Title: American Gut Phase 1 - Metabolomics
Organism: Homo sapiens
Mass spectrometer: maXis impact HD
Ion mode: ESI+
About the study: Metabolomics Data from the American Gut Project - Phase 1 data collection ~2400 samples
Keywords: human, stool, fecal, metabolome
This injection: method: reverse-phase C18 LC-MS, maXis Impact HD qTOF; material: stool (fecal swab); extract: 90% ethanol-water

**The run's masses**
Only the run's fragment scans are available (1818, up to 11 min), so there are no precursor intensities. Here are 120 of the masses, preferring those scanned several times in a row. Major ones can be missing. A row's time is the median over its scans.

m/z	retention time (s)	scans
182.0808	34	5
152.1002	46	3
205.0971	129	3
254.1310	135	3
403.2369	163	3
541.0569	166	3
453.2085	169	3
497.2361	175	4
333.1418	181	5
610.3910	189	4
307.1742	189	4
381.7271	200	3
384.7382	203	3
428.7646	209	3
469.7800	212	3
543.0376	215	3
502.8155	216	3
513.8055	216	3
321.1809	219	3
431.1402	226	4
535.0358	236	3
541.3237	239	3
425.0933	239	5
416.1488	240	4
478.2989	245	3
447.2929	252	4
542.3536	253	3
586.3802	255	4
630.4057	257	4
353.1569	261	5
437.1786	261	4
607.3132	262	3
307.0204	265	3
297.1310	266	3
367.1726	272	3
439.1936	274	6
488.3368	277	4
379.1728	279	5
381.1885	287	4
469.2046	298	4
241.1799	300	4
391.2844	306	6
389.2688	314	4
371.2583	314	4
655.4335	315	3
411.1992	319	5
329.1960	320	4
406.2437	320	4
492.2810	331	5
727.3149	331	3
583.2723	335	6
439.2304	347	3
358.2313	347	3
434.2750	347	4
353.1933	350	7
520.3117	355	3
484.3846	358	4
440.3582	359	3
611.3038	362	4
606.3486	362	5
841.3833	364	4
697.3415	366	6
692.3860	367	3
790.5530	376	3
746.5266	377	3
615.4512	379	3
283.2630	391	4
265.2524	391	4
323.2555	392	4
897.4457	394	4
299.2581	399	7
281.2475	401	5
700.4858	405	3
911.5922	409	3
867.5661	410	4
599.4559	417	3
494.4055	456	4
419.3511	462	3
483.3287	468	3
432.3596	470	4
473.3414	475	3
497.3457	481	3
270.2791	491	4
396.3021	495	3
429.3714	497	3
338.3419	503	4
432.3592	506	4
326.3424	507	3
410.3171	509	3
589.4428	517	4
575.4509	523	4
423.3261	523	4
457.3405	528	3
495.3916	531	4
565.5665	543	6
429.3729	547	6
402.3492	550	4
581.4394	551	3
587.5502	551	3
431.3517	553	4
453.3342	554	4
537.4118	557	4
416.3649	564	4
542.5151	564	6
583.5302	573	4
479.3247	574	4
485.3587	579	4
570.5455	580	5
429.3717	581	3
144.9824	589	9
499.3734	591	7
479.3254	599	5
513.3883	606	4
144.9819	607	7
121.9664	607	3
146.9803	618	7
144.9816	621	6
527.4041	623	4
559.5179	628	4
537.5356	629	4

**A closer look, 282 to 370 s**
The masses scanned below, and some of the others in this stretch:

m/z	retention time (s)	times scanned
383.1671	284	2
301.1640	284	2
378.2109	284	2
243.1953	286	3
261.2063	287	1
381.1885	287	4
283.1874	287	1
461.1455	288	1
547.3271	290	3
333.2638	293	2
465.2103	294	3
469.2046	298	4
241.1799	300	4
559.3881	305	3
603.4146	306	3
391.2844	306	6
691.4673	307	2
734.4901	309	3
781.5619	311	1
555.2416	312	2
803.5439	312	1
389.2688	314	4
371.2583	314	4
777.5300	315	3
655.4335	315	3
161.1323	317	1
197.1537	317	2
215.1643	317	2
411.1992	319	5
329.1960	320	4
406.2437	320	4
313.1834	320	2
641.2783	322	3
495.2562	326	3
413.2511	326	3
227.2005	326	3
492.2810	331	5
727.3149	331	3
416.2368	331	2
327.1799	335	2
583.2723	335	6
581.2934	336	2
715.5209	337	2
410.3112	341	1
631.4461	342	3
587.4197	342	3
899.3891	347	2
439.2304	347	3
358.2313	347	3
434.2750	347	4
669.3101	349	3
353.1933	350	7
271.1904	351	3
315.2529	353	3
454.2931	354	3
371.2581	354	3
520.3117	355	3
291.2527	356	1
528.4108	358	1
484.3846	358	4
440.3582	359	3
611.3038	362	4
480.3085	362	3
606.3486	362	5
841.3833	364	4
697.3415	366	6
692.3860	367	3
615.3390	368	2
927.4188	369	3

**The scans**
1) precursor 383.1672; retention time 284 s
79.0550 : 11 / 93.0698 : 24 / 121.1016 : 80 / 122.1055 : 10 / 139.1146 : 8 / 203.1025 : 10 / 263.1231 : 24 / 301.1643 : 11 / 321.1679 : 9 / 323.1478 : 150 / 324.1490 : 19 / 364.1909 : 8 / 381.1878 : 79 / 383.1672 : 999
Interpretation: Tentative composition C17H28NaO8+. A better scan would help confirm this.
Peak assignments: 79.0550 C6H7+ | 93.0698 C7H9+ | 121.1016 C9H13+ | 301.1643 C15H25O6+ | 321.1679 C16H26NaO5+ | 383.1672 precursor

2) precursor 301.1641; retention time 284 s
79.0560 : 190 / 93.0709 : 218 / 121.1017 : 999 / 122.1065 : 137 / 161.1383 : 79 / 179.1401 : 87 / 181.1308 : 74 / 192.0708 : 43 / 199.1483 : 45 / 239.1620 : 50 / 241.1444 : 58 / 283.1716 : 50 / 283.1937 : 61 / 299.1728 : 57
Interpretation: Tentative composition C15H25O6+.
Peak assignments: 121.1017 C9H13+ | 241.1444 C13H21O4+

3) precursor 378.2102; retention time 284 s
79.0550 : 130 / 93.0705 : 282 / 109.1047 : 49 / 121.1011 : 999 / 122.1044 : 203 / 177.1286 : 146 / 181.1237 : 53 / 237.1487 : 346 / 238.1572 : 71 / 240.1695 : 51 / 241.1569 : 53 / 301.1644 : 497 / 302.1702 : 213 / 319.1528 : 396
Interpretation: Likely formula C17H28O8 ([M+NH4]+, ion C17H32NO8+). Class: Carboxylic acids and derivatives.
Peak assignments: 79.0550 C6H7+ | 93.0705 C7H9+ | 121.1011 C9H13+ | 237.1487 C14H21O3+ | 301.1644 C15H25O6+
Ranked candidates for C17H28O8 [M+NH4]+: 0.14 [5-acetyloxy-3,3-bis(2-acetyloxyethyl)pentyl] acetate, CC(=O)OCCC(CCOC(C)=O)(CCOC(C)=O)CCOC(C)=O | 0.11 4,6,8-triacetyloxynonan-2-yl acetate, CC(=O)OC(C)CC(CC(CC(C)OC(C)=O)OC(C)=O)OC(C)=O | 0.06 [(2R,3R,4R,5S)-3,4,5-triacetyloxynonan-2-yl] acetate, CCCCC(OC(C)=O)C(OC(C)=O)C(OC(C)=O)C(C)OC(C)=O | 0.03 CC(=O)OCC(CCCCCC(COC(C)=O)OC(C)=O)OC(C)=O (in silico) | 0.66 something else

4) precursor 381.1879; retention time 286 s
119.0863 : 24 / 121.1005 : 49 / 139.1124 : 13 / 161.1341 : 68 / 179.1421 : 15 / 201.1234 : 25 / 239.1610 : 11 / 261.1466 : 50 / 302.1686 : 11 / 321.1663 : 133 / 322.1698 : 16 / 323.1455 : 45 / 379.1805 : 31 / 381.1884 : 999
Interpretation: Likely formula C18H30O7 ([M+Na]+, ion C18H30NaO7+). Class: Carboxylic acids and derivatives.
Peak assignments: 119.0863 C9H11+ | 121.1005 C9H13+ | 139.1124 C9H15O+ | 179.1421 C12H19O+ | 239.1610 C12H24NaO3+ | 261.1466 C14H22NaO3+ | 321.1663 C16H26NaO5+ | 323.1455 C15H24NaO6+ | 381.1884 precursor
Ranked candidates for C18H30O7 [M+Na]+: 0.18 2-[6-(2,4-diacetyloxybutyl)-3-methyloxan-2-yl]ethyl acetate, CC(=O)OCCC(CC1CCC(C)C(CCOC(C)=O)O1)OC(C)=O | 0.82 something else

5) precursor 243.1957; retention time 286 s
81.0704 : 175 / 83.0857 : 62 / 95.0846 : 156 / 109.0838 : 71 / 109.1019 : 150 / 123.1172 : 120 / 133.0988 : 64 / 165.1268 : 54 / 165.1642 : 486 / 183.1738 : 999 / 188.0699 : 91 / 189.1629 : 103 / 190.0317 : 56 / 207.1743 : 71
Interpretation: Composition C14H27O3+; not identified further.
Peak assignments: 81.0704 C6H9+ | 83.0857 C6H11+ | 95.0846 C7H11+ | 109.1019 C8H13+ | 123.1172 C9H15+ | 165.1268 C11H17O+ | 165.1642 C12H21+ | 183.1738 C12H23O+ | 189.1629 C14H21+ | 207.1743 C14H23O+

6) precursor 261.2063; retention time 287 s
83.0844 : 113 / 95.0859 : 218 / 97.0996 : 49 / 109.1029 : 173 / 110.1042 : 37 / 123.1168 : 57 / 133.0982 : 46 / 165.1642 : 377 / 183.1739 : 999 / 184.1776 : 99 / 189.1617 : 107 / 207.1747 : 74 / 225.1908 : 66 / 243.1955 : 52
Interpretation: Likely formula C14H28O4 ([M+H]+, ion C14H29O4+).
Peak assignments: 95.0859 C7H11+ | 123.1168 C9H15+ | 165.1642 C12H21+ | 183.1739 C12H23O+ | 207.1747 C14H23O+ | 243.1955 C14H27O3+
Ranked candidates for C14H28O4 [M+H]+: 0.17 3,11-dihydroxy-6,8-dimethyldodecanoic acid, CC(O)CCC(C)CC(C)CCC(O)CC(=O)O | 0.07 3,14-dihydroxymyristic acid, O=C(O)CC(O)CCCCCCCCCCCO | 0.06 CCCCCCCCCC(O)CC(O)CC(=O)O (in silico) | 0.04 Ipurolic acid, CCCC(O)CCCCCCCC(O)CC(=O)O | 0.03 3,5-dihydroxy-6,8,8-trimethylundecanoic acid, CCCC(C)(C)CC(C)C(O)CC(O)CC(=O)O | 0.63 something else

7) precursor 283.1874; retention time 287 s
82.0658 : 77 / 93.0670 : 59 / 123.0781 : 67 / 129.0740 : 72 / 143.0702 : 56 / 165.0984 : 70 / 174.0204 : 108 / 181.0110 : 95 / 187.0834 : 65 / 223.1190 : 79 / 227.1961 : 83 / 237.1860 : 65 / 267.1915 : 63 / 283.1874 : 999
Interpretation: Elutes with scan 6, and together they fit one molecule, C14H28O4, as [M+H]+ there and [M+Na]+ here. That would make the ion C14H28NaO4+.

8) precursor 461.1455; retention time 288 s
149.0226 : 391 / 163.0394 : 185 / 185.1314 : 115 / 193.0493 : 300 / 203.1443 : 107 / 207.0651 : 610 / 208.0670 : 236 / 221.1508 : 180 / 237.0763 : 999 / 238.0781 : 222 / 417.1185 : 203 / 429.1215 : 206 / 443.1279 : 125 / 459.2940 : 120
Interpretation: Likely formula C23H24O10 ([M+H]+, ion C23H25O10+). Class: Carboxylic acids and derivatives.
Peak assignments: 149.0226 C8H5O3+ | 163.0394 C9H7O3+ | 185.1314 C14H17+ | 193.0493 C10H9O4+ | 207.0651 C11H11O4+ | 237.0763 C12H13O5+ | 417.1185 C21H21O9+
Ranked candidates for C23H24O10 [M+H]+: 0.12 COC(=O)c1ccc(C(=O)OCCOCCOC(=O)c2ccc(C(=O)OCCO)cc2)cc1 (in silico) | 0.04 COCCOC(=O)c1ccc(C(=O)OCCOC(=O)c2ccc(C(=O)OCCO)cc2)cc1 | 0.84 something else

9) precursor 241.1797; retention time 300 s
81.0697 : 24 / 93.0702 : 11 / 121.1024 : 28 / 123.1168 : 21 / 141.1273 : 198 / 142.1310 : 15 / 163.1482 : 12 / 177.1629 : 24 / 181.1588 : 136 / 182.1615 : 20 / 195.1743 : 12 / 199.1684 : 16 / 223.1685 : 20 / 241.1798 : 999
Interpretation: Composition C14H25O3+; not identified further.
Peak assignments: 81.0697 C6H9+ | 93.0702 C7H9+ | 123.1168 C9H15+ | 141.1273 C9H17O+ | 163.1482 C12H19+ | 177.1629 C13H21+ | 181.1588 C12H21O+ | 195.1743 C13H23O+ | 199.1684 C12H23O2+ | 223.1685 C14H23O2+ | 241.1798 precursor

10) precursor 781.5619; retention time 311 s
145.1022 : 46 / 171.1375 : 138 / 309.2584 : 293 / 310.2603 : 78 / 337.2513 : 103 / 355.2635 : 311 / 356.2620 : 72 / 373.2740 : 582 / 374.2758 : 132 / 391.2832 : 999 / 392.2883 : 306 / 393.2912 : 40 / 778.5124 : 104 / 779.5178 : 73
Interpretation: Composition C48H77O8+; not identified further. Class: Steroids and steroid derivatives.
Peak assignments: 171.1375 C10H19O2+ | 309.2584 C23H33+ | 337.2513 C24H33O+ | 355.2635 C24H35O2+ | 373.2740 C24H37O3+ | 391.2832 C24H39O4+

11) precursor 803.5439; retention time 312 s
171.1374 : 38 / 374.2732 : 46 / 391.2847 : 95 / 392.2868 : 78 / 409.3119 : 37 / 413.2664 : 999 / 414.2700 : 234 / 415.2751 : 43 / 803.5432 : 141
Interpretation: Composition C48H76NaO8+; not identified further. Class: Steroids and steroid derivatives.
Peak assignments: 391.2847 C24H39O4+ | 803.5432 precursor

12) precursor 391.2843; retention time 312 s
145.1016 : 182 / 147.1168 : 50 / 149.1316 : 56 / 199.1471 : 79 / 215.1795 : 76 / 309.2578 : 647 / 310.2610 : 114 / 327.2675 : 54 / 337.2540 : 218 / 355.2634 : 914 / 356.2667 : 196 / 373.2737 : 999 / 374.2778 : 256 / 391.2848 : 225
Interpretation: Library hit: 12-Ketolithocholic acid; C24H38O4; [M+H]+; CC(CCC(=O)O)C1CCC2C3CCC4CC(O)CCC4(C)C3CC(=O)C12C. Class: Steroids and steroid derivatives.
Peak assignments: 145.1016 C11H13+ | 149.1316 C11H17+ | 199.1471 C15H19+ | 215.1795 C16H23+ | 309.2578 C23H33+ | 327.2675 C23H35O+ | 337.2540 C24H33O+ | 355.2634 C24H35O2+ | 373.2737 C24H37O3+ | 391.2848 precursor

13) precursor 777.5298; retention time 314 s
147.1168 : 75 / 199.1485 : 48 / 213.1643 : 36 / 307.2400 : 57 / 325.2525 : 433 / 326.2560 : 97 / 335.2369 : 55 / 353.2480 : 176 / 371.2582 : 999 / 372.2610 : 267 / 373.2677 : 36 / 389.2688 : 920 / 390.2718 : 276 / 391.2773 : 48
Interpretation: Composition C48H73O8+; not identified further. Class: Steroids and steroid derivatives.
Peak assignments: 147.1168 C11H15+ | 199.1485 C15H19+ | 325.2525 C23H33O+ | 335.2369 C24H31O+ | 353.2480 C24H33O2+ | 371.2582 C24H35O3+ | 389.2688 C24H37O4+

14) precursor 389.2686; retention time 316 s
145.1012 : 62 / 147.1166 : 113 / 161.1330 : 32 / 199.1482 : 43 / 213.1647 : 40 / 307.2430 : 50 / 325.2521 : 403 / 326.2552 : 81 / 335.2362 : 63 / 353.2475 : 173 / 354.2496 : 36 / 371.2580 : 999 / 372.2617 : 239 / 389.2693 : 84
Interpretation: Composition C24H37O4+; not identified further. Class: Steroids and steroid derivatives.
Peak assignments: 145.1012 C11H13+ | 147.1166 C11H15+ | 199.1482 C15H19+ | 307.2430 C23H31+ | 325.2521 C23H33O+ | 335.2362 C24H31O+ | 353.2475 C24H33O2+ | 371.2580 C24H35O3+ | 389.2693 precursor

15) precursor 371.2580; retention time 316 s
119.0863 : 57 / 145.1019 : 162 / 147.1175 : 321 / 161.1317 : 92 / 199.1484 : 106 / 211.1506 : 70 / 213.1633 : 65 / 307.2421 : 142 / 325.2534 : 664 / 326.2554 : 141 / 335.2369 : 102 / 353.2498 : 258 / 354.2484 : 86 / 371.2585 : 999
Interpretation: Composition C24H35O3+; not identified further. Class: Steroids and steroid derivatives.
Peak assignments: 119.0863 C9H11+ | 145.1019 C11H13+ | 147.1175 C11H15+ | 161.1317 C12H17+ | 199.1484 C15H19+ | 213.1633 C16H21+ | 307.2421 C23H31+ | 325.2534 C23H33O+ | 335.2369 C24H31O+ | 371.2585 precursor

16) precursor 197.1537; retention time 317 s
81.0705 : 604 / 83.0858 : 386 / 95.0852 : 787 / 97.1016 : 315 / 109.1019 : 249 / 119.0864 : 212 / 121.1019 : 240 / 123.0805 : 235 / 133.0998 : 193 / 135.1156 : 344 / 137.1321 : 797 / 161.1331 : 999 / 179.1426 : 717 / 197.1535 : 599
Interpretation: Composition C12H21O2+; not identified further.
Peak assignments: 81.0705 C6H9+ | 83.0858 C6H11+ | 95.0852 C7H11+ | 97.1016 C7H13+ | 109.1019 C8H13+ | 119.0864 C9H11+ | 121.1019 C9H13+ | 123.0805 C8H11O+ | 137.1321 C10H17+ | 161.1331 C12H17+ | 179.1426 C12H19O+ | 197.1535 precursor

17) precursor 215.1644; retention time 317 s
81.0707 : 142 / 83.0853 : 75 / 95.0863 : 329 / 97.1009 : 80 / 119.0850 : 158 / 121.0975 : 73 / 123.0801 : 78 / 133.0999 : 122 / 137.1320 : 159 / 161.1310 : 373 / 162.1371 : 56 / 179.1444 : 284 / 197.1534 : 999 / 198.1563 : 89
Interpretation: Composition C12H23O3+; not identified further. This ion alone may not settle the call.
Peak assignments: 81.0707 C6H9+ | 83.0853 C6H11+ | 95.0863 C7H11+ | 97.1009 C7H13+ | 119.0850 C9H11+ | 137.1320 C10H17+ | 197.1534 C12H21O2+

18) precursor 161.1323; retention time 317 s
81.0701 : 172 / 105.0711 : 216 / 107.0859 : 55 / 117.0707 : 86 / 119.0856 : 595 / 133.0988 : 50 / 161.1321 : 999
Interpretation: Composition C12H17+; not identified further.
Peak assignments: 81.0701 C6H9+ | 107.0859 C8H11+ | 117.0707 C9H9+ | 119.0856 C9H11+ | 161.1321 precursor

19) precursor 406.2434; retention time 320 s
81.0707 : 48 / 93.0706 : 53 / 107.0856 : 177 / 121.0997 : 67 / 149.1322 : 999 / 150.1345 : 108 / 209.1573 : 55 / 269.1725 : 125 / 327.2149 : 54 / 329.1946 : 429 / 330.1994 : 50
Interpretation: Likely formula C19H32O8 ([M+NH4]+, ion C19H36NO8+). Class: Carboxylic acids and derivatives.
Peak assignments: 81.0707 C6H9+ | 93.0706 C7H9+ | 107.0856 C8H11+ | 149.1322 C11H17+ | 327.2149 C18H31O5+ | 329.1946 C17H29O6+

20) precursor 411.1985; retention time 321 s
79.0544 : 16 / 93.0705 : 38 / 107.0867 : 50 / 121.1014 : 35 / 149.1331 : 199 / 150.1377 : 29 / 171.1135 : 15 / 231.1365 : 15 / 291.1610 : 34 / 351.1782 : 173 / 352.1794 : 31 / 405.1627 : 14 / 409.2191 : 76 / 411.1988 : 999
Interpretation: Comes out with scan 19, and together they fit one molecule, C19H32O8, as [M+NH4]+ there and [M+Na]+ here. So this ion is probably C19H32NaO8+.
Peak assignments: 79.0544 C6H7+ | 93.0705 C7H9+ | 121.1014 C9H13+ | 149.1331 C11H17+ | 231.1365 C13H20NaO2+ | 351.1782 C17H28NaO6+ | 411.1988 precursor

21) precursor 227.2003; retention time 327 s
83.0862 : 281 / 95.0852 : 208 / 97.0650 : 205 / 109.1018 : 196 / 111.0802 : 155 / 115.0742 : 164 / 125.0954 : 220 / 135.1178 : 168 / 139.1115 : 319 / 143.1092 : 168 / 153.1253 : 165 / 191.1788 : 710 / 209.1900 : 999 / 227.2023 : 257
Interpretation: Composition C14H27O2+; not identified further.
Peak assignments: 83.0862 C6H11+ | 95.0852 C7H11+ | 97.0650 C6H9O+ | 109.1018 C8H13+ | 111.0802 C7H11O+ | 125.0954 C8H13O+ | 139.1115 C9H15O+ | 191.1788 C14H23+ | 209.1900 C14H25O+ | 227.2023 precursor

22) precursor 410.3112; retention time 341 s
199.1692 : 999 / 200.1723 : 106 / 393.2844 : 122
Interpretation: Likely formula C20H40O7 ([M+NH4]+, ion C20H44NO7+). Class: Fatty Acyls.
Peak assignments: 199.1692 C12H23O2+ | 393.2844 C20H41O7+
Ranked candidates for C20H40O7 [M+NH4]+: 0.41 CCCCCCCCCC(=O)OCCOCCOCCOCCOCCO | 0.59 something else

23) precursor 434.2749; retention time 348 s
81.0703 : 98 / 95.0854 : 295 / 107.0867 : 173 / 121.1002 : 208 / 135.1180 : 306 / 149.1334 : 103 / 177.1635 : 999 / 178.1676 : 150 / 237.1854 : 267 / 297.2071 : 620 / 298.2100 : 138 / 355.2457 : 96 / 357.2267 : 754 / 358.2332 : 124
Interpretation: Likely formula C21H36O8 ([M+NH4]+, ion C21H40NO8+). Class: Carboxylic acids and derivatives.
Peak assignments: 81.0703 C6H9+ | 95.0854 C7H11+ | 121.1002 C9H13+ | 177.1635 C13H21+ | 237.1854 C15H25O2+ | 297.2071 C17H29O4+ | 355.2457 C20H35O5+ | 357.2267 C19H33O6+
Ranked candidates for C21H36O8 [M+NH4]+: 0.08 [7-acetyloxy-4,4-bis(3-acetyloxypropyl)heptyl] acetate, CC(=O)OCCCC(CCCOC(C)=O)(CCCOC(C)=O)CCCOC(C)=O | 0.05 [(2S,3S,4R)-2,3,4-triacetyloxytridecyl] acetate, CCCCCCCCCC(OC(C)=O)C(OC(C)=O)C(COC(C)=O)OC(C)=O | 0.87 something else

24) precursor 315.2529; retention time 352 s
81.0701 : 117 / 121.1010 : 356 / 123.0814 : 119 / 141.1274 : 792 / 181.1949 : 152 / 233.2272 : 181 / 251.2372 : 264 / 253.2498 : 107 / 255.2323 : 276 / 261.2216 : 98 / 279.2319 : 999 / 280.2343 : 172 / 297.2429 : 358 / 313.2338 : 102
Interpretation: Likely formula C18H34O4 ([M+H]+, ion C18H35O4+).
Peak assignments: 81.0701 C6H9+ | 121.1010 C9H13+ | 141.1274 C9H17O+ | 181.1949 C13H25+ | 233.2272 C17H29+ | 251.2372 C17H31O+ | 255.2323 C16H31O2+ | 261.2216 C18H29O+ | 279.2319 C18H31O2+ | 297.2429 C18H33O3+

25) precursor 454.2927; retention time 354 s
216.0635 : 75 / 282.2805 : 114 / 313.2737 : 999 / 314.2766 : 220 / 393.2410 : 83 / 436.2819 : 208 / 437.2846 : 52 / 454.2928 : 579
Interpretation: lysophosphatidylethanolamine; LPE 16:0; C21H44NO7P; [M+H]+.
Peak assignments: 216.0635 C5H15NO6P+ | 313.2737 C19H37O3+ | 393.2410 C19H38O6P+ | 436.2819 C21H43NO6P+ | 454.2928 precursor

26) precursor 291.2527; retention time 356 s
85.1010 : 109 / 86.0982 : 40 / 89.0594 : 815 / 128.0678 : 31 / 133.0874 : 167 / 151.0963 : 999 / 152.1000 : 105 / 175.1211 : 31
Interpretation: Likely formula C16H34O4 ([M+H]+, ion C16H35O4+). Class: Organooxygen compounds.
Peak assignments: 85.1010 C6H13+ | 151.0963 C6H15O4+

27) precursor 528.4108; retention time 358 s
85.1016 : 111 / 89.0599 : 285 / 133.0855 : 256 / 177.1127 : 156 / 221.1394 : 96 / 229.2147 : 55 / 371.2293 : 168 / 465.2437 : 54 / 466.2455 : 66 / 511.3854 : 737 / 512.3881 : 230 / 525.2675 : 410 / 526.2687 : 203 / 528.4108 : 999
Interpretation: Likely formula C26H54O9 ([M+NH4]+, ion C26H58NO9+). Class: Organooxygen compounds.
Peak assignments: 85.1016 C6H13+ | 89.0599 C4H9O2+ | 133.0855 C6H13O3+ | 177.1127 C8H17O4+ | 371.2293 C16H35O9+ | 511.3854 C26H55O9+ | 528.4108 precursor
Ranked candidates for C26H54O9 [M+NH4]+: 0.45 CCCCCCCCCCOCCOCCOCCOCCOCCOCCOCCOCCO | 0.05 CC(C)CCCCCCCOCCOCCOCCOCCOCCOCCOCCOCCO | 0.04 CCCCCC(CCC)COCCOCCOCCOCCOCCOCCOCCOCCO | 0.46 something else

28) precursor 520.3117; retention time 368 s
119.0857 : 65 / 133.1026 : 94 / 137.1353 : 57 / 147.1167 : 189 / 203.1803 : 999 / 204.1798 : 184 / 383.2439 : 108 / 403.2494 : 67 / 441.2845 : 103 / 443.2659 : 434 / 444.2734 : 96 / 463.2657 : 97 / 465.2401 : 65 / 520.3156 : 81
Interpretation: Tentative composition C25H46NO10+.
Peak assignments: 119.0857 C9H11+ | 147.1167 C11H15+ | 203.1803 C15H23+ | 383.2439 C21H35O6+ | 403.2494 C24H35O5+ | 441.2845 C24H41O7+ | 443.2659 C23H39O8+ | 520.3156 precursor

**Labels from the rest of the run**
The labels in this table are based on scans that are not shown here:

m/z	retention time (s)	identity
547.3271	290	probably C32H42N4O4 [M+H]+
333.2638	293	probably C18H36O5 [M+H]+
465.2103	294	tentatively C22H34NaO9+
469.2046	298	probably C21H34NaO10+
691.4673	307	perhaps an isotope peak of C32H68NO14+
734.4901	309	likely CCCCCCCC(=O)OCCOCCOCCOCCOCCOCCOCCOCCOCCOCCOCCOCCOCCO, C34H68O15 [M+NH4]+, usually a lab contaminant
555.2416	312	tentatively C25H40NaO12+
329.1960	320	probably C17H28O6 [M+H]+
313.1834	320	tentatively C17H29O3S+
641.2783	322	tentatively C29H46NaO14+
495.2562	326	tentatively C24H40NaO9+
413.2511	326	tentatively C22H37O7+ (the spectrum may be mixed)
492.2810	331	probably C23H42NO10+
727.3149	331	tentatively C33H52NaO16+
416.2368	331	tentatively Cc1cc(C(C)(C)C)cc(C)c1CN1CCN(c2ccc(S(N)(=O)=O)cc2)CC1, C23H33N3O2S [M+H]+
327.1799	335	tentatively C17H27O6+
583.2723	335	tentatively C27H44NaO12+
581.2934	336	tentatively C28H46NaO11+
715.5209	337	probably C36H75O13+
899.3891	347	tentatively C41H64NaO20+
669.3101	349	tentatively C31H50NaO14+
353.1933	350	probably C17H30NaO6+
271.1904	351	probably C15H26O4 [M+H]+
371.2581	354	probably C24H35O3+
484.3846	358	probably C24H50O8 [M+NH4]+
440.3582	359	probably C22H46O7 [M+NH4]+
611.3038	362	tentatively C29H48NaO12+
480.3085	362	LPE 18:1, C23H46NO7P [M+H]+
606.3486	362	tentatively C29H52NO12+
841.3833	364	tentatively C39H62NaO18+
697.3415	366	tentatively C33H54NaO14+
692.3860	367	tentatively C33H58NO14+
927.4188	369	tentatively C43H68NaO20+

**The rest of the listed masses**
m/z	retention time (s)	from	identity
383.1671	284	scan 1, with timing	probably [M+Na]+ of the molecule that gives 378.2109 (C17H28O8)
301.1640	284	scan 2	tentatively C15H25O6+
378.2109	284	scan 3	probably C17H28O8 [M+NH4]+
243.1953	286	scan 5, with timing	probably [M+H-H2O]+ of the molecule that gives 261.2063 (C14H28O4)
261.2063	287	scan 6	probably C14H28O4 [M+H]+
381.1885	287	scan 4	probably C18H30O7 [M+Na]+
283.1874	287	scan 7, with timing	probably [M+Na]+ of the molecule that gives 261.2063 (C14H28O4)
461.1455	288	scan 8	probably C23H24O10 [M+H]+
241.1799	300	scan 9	C14H25O3+
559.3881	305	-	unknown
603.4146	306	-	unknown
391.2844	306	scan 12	putatively 12-Ketolithocholic acid, C24H38O4 [M+H]+
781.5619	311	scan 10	C48H77O8+
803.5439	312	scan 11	C48H76NaO8+
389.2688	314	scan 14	C24H37O4+
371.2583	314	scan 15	C24H35O3+
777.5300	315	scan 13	C48H73O8+
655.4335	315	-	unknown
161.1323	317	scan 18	C12H17+
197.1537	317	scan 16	C12H21O2+
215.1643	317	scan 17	probably C12H23O3+
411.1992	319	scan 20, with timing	probably [M+Na]+ of the molecule that gives 406.2437 (C19H32O8)
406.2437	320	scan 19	probably C19H32O8 [M+NH4]+
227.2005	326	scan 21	C14H27O2+
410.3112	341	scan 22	probably C20H40O7 [M+NH4]+
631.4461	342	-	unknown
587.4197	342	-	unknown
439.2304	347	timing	probably [M+Na]+ of the molecule that gives 434.2750 (C21H36O8)
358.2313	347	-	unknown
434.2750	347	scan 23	probably C21H36O8 [M+NH4]+
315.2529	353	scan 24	probably C18H34O4 [M+H]+
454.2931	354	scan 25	LPE 16:0, C21H44NO7P [M+H]+
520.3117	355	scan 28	tentatively C25H46NO10+
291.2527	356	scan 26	probably C16H34O4 [M+H]+
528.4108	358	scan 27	probably C26H54O9 [M+NH4]+
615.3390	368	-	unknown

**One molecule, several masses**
- At 284 s, 2 masses probably come from one molecule, C17H28O8: 378.2109 [M+NH4]+ and 383.1671 [M+Na]+.
- At 287 s, 3 masses probably come from one molecule, C14H28O4: 261.2063 [M+H]+, 283.1874 [M+Na]+ and 243.1953 [M+H-H2O]+.
- At 320 s, 2 masses probably come from one molecule, C19H32O8: 406.2437 [M+NH4]+ and 411.1992 [M+Na]+.
- At 347 s, 2 masses probably come from one molecule, C21H36O8: 434.2750 [M+NH4]+ and 439.2304 [M+Na]+.